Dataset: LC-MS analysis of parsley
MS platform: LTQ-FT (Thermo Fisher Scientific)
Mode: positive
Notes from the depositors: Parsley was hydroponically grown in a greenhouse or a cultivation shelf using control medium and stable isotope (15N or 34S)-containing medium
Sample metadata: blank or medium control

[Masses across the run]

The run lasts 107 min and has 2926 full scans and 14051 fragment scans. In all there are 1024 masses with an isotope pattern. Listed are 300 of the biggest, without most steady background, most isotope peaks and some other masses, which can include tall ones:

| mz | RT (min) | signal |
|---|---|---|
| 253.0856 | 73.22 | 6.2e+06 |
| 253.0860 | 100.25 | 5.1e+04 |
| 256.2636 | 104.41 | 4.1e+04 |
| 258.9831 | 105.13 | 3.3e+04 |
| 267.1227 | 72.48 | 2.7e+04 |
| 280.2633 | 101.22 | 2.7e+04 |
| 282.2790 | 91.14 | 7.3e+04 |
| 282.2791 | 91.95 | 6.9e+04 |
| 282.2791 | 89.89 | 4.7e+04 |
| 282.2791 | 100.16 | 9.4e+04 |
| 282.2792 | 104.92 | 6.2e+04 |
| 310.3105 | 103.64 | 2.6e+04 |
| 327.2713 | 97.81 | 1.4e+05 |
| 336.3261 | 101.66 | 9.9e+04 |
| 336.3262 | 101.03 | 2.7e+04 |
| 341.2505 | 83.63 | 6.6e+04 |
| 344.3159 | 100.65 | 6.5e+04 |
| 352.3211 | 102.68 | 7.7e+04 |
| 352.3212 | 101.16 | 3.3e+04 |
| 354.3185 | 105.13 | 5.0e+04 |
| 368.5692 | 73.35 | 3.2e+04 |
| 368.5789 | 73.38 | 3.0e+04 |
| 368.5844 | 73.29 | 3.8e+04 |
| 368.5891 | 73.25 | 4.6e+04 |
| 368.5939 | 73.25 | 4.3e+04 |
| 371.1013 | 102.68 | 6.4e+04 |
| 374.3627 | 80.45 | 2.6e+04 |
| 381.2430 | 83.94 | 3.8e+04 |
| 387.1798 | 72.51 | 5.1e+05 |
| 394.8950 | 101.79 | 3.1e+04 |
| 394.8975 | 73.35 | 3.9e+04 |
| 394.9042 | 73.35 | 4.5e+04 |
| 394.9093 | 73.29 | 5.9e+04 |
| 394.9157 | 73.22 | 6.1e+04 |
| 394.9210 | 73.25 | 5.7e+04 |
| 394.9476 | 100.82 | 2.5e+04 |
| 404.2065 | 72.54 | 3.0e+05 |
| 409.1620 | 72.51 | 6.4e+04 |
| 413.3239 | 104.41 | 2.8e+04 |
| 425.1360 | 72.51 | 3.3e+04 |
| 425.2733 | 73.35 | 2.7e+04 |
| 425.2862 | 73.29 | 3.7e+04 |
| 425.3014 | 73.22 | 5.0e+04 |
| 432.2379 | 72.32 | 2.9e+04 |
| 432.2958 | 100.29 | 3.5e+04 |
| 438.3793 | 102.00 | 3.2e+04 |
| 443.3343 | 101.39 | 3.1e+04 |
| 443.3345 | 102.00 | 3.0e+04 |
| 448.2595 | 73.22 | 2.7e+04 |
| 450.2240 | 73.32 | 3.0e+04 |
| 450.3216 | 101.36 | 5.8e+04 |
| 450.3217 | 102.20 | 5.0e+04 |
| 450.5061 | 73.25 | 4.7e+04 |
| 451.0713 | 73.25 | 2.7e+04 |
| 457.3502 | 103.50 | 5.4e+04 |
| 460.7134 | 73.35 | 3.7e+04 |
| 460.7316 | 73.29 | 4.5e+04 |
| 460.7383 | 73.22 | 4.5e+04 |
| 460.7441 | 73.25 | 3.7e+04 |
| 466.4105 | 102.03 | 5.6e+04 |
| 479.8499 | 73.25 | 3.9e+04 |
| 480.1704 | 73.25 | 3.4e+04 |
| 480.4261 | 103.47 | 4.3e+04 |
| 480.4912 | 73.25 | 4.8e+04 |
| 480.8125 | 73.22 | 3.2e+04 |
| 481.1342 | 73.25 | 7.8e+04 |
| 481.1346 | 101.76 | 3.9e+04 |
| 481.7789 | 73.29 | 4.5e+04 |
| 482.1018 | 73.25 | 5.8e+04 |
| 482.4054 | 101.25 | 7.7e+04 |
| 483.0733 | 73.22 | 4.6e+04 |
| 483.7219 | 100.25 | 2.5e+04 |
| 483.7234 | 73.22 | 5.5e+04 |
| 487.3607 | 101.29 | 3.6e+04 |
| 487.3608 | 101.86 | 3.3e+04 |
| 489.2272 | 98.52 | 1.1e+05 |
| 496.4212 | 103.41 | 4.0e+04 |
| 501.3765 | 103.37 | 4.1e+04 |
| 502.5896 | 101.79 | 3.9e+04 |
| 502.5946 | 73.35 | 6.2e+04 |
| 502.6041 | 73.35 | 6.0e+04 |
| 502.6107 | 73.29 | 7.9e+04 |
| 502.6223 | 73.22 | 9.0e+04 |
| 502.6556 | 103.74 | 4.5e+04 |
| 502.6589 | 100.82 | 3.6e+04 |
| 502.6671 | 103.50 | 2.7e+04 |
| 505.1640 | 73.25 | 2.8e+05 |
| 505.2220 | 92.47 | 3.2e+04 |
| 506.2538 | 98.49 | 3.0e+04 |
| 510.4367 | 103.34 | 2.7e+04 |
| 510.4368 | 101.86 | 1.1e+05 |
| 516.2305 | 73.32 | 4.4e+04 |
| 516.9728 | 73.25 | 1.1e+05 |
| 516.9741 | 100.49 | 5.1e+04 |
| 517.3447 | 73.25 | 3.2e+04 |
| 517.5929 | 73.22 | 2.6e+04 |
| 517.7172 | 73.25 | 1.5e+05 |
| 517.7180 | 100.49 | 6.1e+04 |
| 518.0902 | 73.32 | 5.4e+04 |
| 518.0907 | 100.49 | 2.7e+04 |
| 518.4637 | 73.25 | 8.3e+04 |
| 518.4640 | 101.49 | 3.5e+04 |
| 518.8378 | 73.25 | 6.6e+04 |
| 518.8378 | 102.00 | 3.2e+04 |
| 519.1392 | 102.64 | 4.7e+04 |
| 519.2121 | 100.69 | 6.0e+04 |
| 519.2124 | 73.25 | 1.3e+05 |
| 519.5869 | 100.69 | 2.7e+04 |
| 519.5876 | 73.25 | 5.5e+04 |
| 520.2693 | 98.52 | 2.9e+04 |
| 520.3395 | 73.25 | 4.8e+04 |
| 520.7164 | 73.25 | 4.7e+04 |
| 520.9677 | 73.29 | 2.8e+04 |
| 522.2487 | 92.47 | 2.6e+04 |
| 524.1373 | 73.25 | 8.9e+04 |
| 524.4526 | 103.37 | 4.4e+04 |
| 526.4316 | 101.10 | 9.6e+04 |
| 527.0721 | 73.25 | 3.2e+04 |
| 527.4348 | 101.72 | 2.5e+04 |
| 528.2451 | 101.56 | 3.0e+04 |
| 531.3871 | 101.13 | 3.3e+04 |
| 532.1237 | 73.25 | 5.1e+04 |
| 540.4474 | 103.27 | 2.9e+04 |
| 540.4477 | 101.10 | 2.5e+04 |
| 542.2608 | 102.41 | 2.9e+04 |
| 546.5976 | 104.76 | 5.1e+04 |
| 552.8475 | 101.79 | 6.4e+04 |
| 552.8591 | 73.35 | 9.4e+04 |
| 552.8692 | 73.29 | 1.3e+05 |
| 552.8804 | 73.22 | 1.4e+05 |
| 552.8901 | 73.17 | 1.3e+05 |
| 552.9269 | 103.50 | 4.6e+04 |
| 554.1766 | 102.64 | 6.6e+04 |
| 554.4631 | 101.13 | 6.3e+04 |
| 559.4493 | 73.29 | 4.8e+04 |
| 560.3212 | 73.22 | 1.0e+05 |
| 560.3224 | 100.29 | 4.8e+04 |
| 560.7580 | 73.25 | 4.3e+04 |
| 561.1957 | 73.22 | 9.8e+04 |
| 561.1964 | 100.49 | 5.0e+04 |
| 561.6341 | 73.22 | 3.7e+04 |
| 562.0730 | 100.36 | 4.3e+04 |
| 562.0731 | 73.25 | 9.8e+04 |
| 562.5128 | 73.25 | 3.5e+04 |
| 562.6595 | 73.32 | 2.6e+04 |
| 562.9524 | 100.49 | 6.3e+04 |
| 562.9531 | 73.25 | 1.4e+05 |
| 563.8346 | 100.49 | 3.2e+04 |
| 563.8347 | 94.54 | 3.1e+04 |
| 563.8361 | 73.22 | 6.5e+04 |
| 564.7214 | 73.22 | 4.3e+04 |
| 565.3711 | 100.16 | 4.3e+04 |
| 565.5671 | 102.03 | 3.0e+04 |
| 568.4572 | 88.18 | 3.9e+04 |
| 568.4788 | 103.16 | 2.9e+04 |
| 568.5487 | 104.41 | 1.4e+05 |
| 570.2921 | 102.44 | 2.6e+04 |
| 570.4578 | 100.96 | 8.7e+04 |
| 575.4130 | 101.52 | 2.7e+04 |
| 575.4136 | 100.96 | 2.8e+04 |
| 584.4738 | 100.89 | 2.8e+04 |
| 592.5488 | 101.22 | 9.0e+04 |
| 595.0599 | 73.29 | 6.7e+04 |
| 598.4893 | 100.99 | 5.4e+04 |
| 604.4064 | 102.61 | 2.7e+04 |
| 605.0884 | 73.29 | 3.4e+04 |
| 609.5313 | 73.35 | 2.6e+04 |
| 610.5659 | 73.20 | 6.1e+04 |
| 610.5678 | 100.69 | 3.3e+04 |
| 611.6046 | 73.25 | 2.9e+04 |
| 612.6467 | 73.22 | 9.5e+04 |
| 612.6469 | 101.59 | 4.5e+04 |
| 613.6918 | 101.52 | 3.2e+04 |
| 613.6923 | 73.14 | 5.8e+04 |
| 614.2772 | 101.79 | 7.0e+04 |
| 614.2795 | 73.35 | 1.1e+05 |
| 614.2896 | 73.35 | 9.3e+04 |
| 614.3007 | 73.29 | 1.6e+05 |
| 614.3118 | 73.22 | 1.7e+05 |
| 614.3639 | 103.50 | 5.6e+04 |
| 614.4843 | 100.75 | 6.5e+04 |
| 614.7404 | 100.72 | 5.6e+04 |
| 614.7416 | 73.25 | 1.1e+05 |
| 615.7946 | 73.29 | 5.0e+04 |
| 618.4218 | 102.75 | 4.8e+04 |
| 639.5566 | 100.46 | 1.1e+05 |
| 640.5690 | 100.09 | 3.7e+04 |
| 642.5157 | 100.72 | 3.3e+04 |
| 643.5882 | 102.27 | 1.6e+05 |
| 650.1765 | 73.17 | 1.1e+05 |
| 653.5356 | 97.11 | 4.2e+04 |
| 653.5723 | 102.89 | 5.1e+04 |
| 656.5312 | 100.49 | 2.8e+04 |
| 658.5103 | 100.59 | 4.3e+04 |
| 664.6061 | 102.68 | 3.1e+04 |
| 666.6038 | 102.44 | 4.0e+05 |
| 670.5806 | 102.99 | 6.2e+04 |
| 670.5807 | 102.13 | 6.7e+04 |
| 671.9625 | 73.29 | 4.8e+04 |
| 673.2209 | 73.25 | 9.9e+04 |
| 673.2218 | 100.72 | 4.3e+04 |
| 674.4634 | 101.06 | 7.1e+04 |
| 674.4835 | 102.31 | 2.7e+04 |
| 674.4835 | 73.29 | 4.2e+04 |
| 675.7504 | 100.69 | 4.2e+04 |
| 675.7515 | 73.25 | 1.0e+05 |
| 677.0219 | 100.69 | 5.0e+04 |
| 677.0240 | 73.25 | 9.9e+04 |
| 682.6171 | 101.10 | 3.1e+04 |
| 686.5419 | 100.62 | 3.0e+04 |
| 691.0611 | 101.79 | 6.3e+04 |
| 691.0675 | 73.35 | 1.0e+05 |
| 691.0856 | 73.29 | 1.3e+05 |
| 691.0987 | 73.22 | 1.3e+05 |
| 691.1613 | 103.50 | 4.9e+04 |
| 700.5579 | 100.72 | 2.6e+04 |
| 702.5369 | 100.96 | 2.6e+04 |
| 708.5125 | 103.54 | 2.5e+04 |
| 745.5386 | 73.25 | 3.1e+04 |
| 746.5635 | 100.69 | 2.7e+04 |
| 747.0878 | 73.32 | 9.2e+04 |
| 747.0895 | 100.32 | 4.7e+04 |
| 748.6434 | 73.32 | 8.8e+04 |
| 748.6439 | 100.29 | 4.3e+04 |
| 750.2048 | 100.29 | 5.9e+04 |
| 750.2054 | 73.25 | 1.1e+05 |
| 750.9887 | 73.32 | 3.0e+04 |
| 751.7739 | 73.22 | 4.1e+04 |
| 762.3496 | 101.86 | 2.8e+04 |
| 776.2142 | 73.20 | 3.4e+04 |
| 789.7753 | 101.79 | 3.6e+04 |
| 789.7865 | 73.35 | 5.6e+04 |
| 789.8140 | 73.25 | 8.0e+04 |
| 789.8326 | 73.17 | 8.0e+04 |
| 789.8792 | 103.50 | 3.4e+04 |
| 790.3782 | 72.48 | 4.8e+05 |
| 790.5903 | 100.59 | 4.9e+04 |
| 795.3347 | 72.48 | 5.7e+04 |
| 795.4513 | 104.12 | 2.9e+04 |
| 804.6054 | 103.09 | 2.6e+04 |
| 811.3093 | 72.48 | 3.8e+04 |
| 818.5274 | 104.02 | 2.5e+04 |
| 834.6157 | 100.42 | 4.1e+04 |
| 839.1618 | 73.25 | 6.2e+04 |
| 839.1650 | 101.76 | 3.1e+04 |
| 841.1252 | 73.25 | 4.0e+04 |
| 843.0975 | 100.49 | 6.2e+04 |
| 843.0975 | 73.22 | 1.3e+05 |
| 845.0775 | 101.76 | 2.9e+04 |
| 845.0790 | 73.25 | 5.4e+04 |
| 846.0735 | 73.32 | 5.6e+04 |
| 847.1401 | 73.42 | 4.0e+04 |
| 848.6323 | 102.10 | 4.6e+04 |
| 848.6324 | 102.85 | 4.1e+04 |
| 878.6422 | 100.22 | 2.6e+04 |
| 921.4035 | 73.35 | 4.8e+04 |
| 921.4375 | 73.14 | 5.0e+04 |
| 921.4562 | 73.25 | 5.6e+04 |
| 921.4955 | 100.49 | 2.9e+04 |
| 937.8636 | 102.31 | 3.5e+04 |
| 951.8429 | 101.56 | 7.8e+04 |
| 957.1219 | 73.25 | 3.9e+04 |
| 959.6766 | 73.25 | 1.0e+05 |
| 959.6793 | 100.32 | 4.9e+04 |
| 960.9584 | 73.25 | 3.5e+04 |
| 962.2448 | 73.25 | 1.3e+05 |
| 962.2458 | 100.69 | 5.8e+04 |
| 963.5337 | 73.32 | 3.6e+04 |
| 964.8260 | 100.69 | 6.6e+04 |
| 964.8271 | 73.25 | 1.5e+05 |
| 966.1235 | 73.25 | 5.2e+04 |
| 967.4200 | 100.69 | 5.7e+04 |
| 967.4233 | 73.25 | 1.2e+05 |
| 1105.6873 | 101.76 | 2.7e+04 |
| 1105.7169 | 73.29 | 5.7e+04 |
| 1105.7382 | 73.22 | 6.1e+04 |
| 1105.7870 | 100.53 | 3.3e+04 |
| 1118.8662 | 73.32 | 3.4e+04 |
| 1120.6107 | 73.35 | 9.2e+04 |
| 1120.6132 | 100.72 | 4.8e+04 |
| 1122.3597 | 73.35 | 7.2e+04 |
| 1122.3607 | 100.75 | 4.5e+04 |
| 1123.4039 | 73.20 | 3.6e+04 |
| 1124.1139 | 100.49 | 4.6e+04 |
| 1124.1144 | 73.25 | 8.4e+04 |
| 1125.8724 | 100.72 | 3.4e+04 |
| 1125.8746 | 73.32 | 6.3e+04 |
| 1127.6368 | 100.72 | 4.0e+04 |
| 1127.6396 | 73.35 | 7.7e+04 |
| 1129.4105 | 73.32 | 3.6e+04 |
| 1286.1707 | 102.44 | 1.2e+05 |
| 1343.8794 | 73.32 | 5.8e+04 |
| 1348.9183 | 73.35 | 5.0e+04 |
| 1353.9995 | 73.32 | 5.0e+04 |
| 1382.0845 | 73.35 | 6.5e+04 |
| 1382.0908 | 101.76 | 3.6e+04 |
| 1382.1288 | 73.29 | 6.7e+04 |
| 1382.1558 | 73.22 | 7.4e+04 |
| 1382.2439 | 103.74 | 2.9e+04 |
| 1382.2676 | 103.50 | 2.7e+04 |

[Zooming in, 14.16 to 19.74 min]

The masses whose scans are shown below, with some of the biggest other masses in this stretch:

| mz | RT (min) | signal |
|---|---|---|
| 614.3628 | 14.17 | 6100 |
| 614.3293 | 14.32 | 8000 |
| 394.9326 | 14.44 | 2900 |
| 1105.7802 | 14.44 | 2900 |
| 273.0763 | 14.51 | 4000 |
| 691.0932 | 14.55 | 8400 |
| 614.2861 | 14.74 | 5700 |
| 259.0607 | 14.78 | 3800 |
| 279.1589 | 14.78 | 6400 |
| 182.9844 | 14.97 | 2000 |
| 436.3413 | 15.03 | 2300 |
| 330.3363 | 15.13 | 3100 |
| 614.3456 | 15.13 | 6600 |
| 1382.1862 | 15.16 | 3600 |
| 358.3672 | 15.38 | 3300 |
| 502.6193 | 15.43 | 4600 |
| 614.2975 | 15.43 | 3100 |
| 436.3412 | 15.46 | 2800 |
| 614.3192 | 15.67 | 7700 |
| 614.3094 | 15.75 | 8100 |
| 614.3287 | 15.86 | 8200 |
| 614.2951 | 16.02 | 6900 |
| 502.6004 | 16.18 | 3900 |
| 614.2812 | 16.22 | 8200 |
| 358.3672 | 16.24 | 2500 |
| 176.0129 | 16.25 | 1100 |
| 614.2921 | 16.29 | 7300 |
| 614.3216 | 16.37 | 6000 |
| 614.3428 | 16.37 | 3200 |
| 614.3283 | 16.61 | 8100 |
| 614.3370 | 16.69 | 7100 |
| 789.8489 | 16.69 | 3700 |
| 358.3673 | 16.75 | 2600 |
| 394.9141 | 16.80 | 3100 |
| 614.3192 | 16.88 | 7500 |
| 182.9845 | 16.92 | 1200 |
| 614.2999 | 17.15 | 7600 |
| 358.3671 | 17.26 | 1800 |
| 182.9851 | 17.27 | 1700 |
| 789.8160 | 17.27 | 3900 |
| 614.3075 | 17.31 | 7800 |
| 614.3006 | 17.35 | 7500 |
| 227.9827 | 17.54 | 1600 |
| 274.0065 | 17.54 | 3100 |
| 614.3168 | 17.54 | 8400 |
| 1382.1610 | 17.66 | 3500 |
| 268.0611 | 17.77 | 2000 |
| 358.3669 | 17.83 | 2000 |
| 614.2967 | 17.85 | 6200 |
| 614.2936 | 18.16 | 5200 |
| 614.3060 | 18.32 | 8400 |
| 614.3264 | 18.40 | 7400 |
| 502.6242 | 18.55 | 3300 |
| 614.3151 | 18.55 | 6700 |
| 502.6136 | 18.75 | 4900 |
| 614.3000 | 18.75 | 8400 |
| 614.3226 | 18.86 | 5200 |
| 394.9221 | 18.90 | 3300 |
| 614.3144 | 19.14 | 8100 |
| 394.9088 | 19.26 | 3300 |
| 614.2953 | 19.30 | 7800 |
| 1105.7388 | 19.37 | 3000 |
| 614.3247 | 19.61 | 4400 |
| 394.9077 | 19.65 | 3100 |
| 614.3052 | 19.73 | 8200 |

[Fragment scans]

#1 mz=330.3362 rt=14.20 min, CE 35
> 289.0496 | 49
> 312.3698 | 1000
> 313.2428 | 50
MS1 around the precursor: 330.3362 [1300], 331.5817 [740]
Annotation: Ion formula probably C20H44NO2+. Some main peaks are unassigned, so the spectrum may be mixed.

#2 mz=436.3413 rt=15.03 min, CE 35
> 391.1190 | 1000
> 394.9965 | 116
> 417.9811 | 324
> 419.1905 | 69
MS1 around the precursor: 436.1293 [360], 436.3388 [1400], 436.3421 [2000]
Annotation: Ion formula probably C26H46NO4+. This scan alone may not settle the call. Some main peaks are unassigned, so the spectrum may be mixed.

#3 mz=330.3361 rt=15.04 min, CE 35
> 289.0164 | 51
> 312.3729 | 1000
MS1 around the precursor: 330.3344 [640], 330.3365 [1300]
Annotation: Ion formula probably C20H44NO2+. Some main peaks are unassigned, so the spectrum may be mixed.

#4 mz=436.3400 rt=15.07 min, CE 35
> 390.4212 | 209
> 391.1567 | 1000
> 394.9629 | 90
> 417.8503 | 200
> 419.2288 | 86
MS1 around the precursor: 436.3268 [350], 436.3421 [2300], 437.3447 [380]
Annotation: Ion formula probably C26H46NO4+. This scan alone may not settle the call. Some main peaks are unassigned, so the spectrum may be mixed.

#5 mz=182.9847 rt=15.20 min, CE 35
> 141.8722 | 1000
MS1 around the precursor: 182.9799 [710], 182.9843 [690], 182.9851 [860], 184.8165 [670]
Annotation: Reads as inorganic or metal-containing ion. Confidence 0.65. The spectrum may be mixed.

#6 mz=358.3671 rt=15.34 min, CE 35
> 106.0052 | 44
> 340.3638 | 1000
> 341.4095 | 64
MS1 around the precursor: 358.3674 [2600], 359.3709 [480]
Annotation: Ion formula probably C22H48NO2+. This scan alone may not settle the call. Some main peaks are unassigned, so the spectrum may be mixed.

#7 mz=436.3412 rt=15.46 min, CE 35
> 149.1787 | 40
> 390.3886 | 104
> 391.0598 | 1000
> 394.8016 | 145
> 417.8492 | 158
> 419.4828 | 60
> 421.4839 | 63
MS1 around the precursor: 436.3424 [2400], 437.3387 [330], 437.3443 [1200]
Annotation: Ion formula probably C26H46NO4+. This scan alone may not settle the call. Some main peaks are unassigned, so the spectrum may be mixed.

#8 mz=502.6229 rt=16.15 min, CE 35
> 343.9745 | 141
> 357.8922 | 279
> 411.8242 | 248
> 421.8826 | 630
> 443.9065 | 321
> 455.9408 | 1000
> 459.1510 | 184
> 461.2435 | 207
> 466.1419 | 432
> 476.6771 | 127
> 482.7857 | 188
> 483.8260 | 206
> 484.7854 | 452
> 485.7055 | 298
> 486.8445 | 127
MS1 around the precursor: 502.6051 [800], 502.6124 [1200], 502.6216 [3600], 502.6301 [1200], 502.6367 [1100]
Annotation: Reads as inorganic or metal-containing ion. Confidence 0.65. The spectrum may be mixed.

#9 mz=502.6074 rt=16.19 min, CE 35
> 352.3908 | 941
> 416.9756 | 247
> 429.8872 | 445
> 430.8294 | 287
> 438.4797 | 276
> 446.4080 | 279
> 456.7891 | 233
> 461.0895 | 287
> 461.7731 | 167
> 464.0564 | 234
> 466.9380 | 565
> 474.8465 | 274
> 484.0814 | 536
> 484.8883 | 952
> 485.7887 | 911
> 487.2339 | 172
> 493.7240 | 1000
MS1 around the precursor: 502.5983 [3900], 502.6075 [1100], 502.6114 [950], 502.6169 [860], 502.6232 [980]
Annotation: Reads as inorganic or metal-containing ion. Confidence 0.65. The spectrum may be mixed.

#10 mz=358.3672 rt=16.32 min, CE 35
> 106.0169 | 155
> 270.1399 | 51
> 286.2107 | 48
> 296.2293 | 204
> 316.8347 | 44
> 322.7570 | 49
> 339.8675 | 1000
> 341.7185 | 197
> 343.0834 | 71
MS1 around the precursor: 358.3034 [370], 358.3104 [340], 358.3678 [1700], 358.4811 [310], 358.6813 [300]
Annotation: Ion formula probably C22H48NO2+. Some main peaks are unassigned, so the spectrum may be mixed.

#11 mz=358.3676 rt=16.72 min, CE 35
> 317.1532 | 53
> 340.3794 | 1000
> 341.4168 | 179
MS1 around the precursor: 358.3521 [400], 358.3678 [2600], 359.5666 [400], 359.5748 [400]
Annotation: Ion formula probably C22H48NO2+. Some main peaks are unassigned, so the spectrum may be mixed.

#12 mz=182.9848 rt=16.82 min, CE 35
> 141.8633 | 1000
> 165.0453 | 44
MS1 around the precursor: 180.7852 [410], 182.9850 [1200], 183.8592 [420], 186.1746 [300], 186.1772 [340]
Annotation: Reads as inorganic or metal-containing ion. Confidence 0.65.

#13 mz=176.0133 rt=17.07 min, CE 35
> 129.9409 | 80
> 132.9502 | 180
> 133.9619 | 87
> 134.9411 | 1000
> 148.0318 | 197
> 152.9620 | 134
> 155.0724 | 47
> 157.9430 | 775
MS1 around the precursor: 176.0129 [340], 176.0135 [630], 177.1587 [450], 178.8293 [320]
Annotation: Reads as inorganic or metal-containing ion. Confidence 0.65.

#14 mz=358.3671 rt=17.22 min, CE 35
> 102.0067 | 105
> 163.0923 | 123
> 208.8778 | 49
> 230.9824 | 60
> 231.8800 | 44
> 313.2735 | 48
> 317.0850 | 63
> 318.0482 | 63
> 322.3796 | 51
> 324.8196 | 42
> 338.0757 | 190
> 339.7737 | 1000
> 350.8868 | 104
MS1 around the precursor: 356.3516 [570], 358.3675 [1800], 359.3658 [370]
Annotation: Ion formula C22H48NO2+; adduct and structure open. This scan alone may not settle the call. Some main peaks are unassigned, so the spectrum may be mixed.

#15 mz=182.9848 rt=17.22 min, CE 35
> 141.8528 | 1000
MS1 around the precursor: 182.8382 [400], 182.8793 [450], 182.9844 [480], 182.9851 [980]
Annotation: Reads as inorganic or metal-containing ion. Confidence 0.65. The spectrum may be mixed.

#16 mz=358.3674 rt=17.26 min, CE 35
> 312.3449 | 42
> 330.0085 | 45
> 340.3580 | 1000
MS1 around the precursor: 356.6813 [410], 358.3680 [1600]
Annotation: Ion formula C22H48NO2+; adduct and structure open. Confidence 0.96.
Annotated peaks:
- m/z 340.3580 C22H46NO+ (loss of H2O)

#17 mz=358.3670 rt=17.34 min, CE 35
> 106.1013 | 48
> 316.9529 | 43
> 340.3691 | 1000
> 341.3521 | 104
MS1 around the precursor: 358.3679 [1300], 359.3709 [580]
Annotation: Ion formula C22H48NO2+; adduct and structure open. This scan alone may not settle the call. Some main peaks are unassigned, so the spectrum may be mixed.

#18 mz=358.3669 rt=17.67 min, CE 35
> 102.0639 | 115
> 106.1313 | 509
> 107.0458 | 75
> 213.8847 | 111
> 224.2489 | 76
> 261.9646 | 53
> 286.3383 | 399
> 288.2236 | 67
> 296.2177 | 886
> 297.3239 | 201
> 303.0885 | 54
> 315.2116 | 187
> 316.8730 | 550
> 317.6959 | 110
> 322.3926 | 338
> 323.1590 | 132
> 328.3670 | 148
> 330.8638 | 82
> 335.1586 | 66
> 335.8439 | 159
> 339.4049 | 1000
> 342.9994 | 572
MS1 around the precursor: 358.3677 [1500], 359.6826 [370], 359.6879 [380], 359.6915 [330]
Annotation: Ion formula probably C22H48NO2+. This scan alone may not settle the call. Some main peaks are unassigned, so the spectrum may be mixed.

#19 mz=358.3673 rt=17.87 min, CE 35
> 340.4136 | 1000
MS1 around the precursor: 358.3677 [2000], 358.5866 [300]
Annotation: Ion formula probably C22H48NO2+. Some main peaks are unassigned, so the spectrum may be mixed.

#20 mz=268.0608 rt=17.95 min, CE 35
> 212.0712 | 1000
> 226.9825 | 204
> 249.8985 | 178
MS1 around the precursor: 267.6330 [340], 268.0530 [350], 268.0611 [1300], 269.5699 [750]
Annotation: Candidate ion formulas, none certain: C15H10NO4+ 0.34. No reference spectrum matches.

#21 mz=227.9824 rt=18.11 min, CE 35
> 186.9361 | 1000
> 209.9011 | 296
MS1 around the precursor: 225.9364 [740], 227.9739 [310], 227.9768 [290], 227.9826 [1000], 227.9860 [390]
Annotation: Reads as inorganic or metal-containing ion. Confidence 0.65.

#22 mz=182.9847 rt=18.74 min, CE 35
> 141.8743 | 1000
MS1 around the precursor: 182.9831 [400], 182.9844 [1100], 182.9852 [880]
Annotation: Reads as inorganic or metal-containing ion. Confidence 0.65. The spectrum may be mixed.

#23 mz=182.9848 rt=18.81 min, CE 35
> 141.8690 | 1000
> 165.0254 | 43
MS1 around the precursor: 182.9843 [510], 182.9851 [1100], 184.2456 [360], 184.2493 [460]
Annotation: Reads as inorganic or metal-containing ion. Confidence 0.65.

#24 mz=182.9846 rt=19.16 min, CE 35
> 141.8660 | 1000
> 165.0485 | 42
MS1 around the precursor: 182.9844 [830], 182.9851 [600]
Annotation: Reads as inorganic or metal-containing ion. This scan alone may not settle the call. Confidence 0.78.

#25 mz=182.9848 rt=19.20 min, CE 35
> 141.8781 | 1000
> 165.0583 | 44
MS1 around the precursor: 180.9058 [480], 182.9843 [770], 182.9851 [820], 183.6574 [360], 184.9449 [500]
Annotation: Reads as inorganic or metal-containing ion. This scan alone may not settle the call. Confidence 0.78. The spectrum may be mixed.

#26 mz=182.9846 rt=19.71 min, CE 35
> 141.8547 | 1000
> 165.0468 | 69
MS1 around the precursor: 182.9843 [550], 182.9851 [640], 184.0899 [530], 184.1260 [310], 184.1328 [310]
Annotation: Reads as inorganic or metal-containing ion. Confidence 0.65.

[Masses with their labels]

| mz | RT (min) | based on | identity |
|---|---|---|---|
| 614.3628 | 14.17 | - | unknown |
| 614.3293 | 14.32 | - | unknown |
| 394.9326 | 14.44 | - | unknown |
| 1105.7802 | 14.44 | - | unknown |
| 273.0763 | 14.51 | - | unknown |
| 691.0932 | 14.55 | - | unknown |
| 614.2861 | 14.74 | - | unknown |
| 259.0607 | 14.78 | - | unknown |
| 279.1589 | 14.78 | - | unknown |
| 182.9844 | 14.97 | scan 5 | probably an inorganic or metal-containing ion |
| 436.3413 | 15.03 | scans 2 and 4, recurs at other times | tentatively C26H46NO4+ (the spectrum may be mixed) (perhaps background, or a peak's tail) |
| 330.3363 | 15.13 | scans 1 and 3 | tentatively C20H44NO2+ (the spectrum may be mixed) |
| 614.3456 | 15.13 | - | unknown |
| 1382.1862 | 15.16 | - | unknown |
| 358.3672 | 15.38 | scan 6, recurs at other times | tentatively C22H48NO2+ (the spectrum may be mixed) (perhaps background, or a peak's tail) |
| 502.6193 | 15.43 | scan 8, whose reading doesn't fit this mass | unknown |
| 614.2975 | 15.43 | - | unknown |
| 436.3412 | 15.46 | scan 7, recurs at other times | tentatively C26H46NO4+ (the spectrum may be mixed) (perhaps background, or a peak's tail) |
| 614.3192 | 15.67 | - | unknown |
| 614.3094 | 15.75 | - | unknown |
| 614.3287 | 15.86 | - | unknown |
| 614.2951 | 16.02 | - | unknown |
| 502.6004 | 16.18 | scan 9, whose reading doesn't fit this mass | unknown |
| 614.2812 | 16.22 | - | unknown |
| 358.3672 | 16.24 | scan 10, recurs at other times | tentatively C22H48NO2+ (the spectrum may be mixed) (perhaps background, or a peak's tail) |
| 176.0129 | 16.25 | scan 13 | probably an inorganic or metal-containing ion |
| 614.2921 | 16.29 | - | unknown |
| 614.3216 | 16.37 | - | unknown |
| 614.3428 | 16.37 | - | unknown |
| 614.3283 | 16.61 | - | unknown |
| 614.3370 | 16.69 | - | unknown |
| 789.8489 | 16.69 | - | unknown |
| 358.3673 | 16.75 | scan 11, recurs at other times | tentatively C22H48NO2+ (the spectrum may be mixed) (perhaps background, or a peak's tail) |
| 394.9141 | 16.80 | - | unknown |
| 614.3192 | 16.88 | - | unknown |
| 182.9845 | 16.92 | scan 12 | probably an inorganic or metal-containing ion |
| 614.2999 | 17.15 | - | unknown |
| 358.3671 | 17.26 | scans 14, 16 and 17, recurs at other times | probably C22H48NO2+ (the spectrum may be mixed) (perhaps background, or a peak's tail) |
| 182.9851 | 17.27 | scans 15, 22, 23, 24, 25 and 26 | probably an inorganic or metal-containing ion |
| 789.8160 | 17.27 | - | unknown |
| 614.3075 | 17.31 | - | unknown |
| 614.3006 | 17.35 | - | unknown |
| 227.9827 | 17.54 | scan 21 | probably an inorganic or metal-containing ion |
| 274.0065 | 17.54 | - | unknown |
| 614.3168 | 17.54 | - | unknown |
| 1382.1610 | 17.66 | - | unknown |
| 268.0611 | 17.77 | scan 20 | unknown |
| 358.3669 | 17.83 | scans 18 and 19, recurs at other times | tentatively C22H48NO2+ (the spectrum may be mixed) (perhaps background, or a peak's tail) |
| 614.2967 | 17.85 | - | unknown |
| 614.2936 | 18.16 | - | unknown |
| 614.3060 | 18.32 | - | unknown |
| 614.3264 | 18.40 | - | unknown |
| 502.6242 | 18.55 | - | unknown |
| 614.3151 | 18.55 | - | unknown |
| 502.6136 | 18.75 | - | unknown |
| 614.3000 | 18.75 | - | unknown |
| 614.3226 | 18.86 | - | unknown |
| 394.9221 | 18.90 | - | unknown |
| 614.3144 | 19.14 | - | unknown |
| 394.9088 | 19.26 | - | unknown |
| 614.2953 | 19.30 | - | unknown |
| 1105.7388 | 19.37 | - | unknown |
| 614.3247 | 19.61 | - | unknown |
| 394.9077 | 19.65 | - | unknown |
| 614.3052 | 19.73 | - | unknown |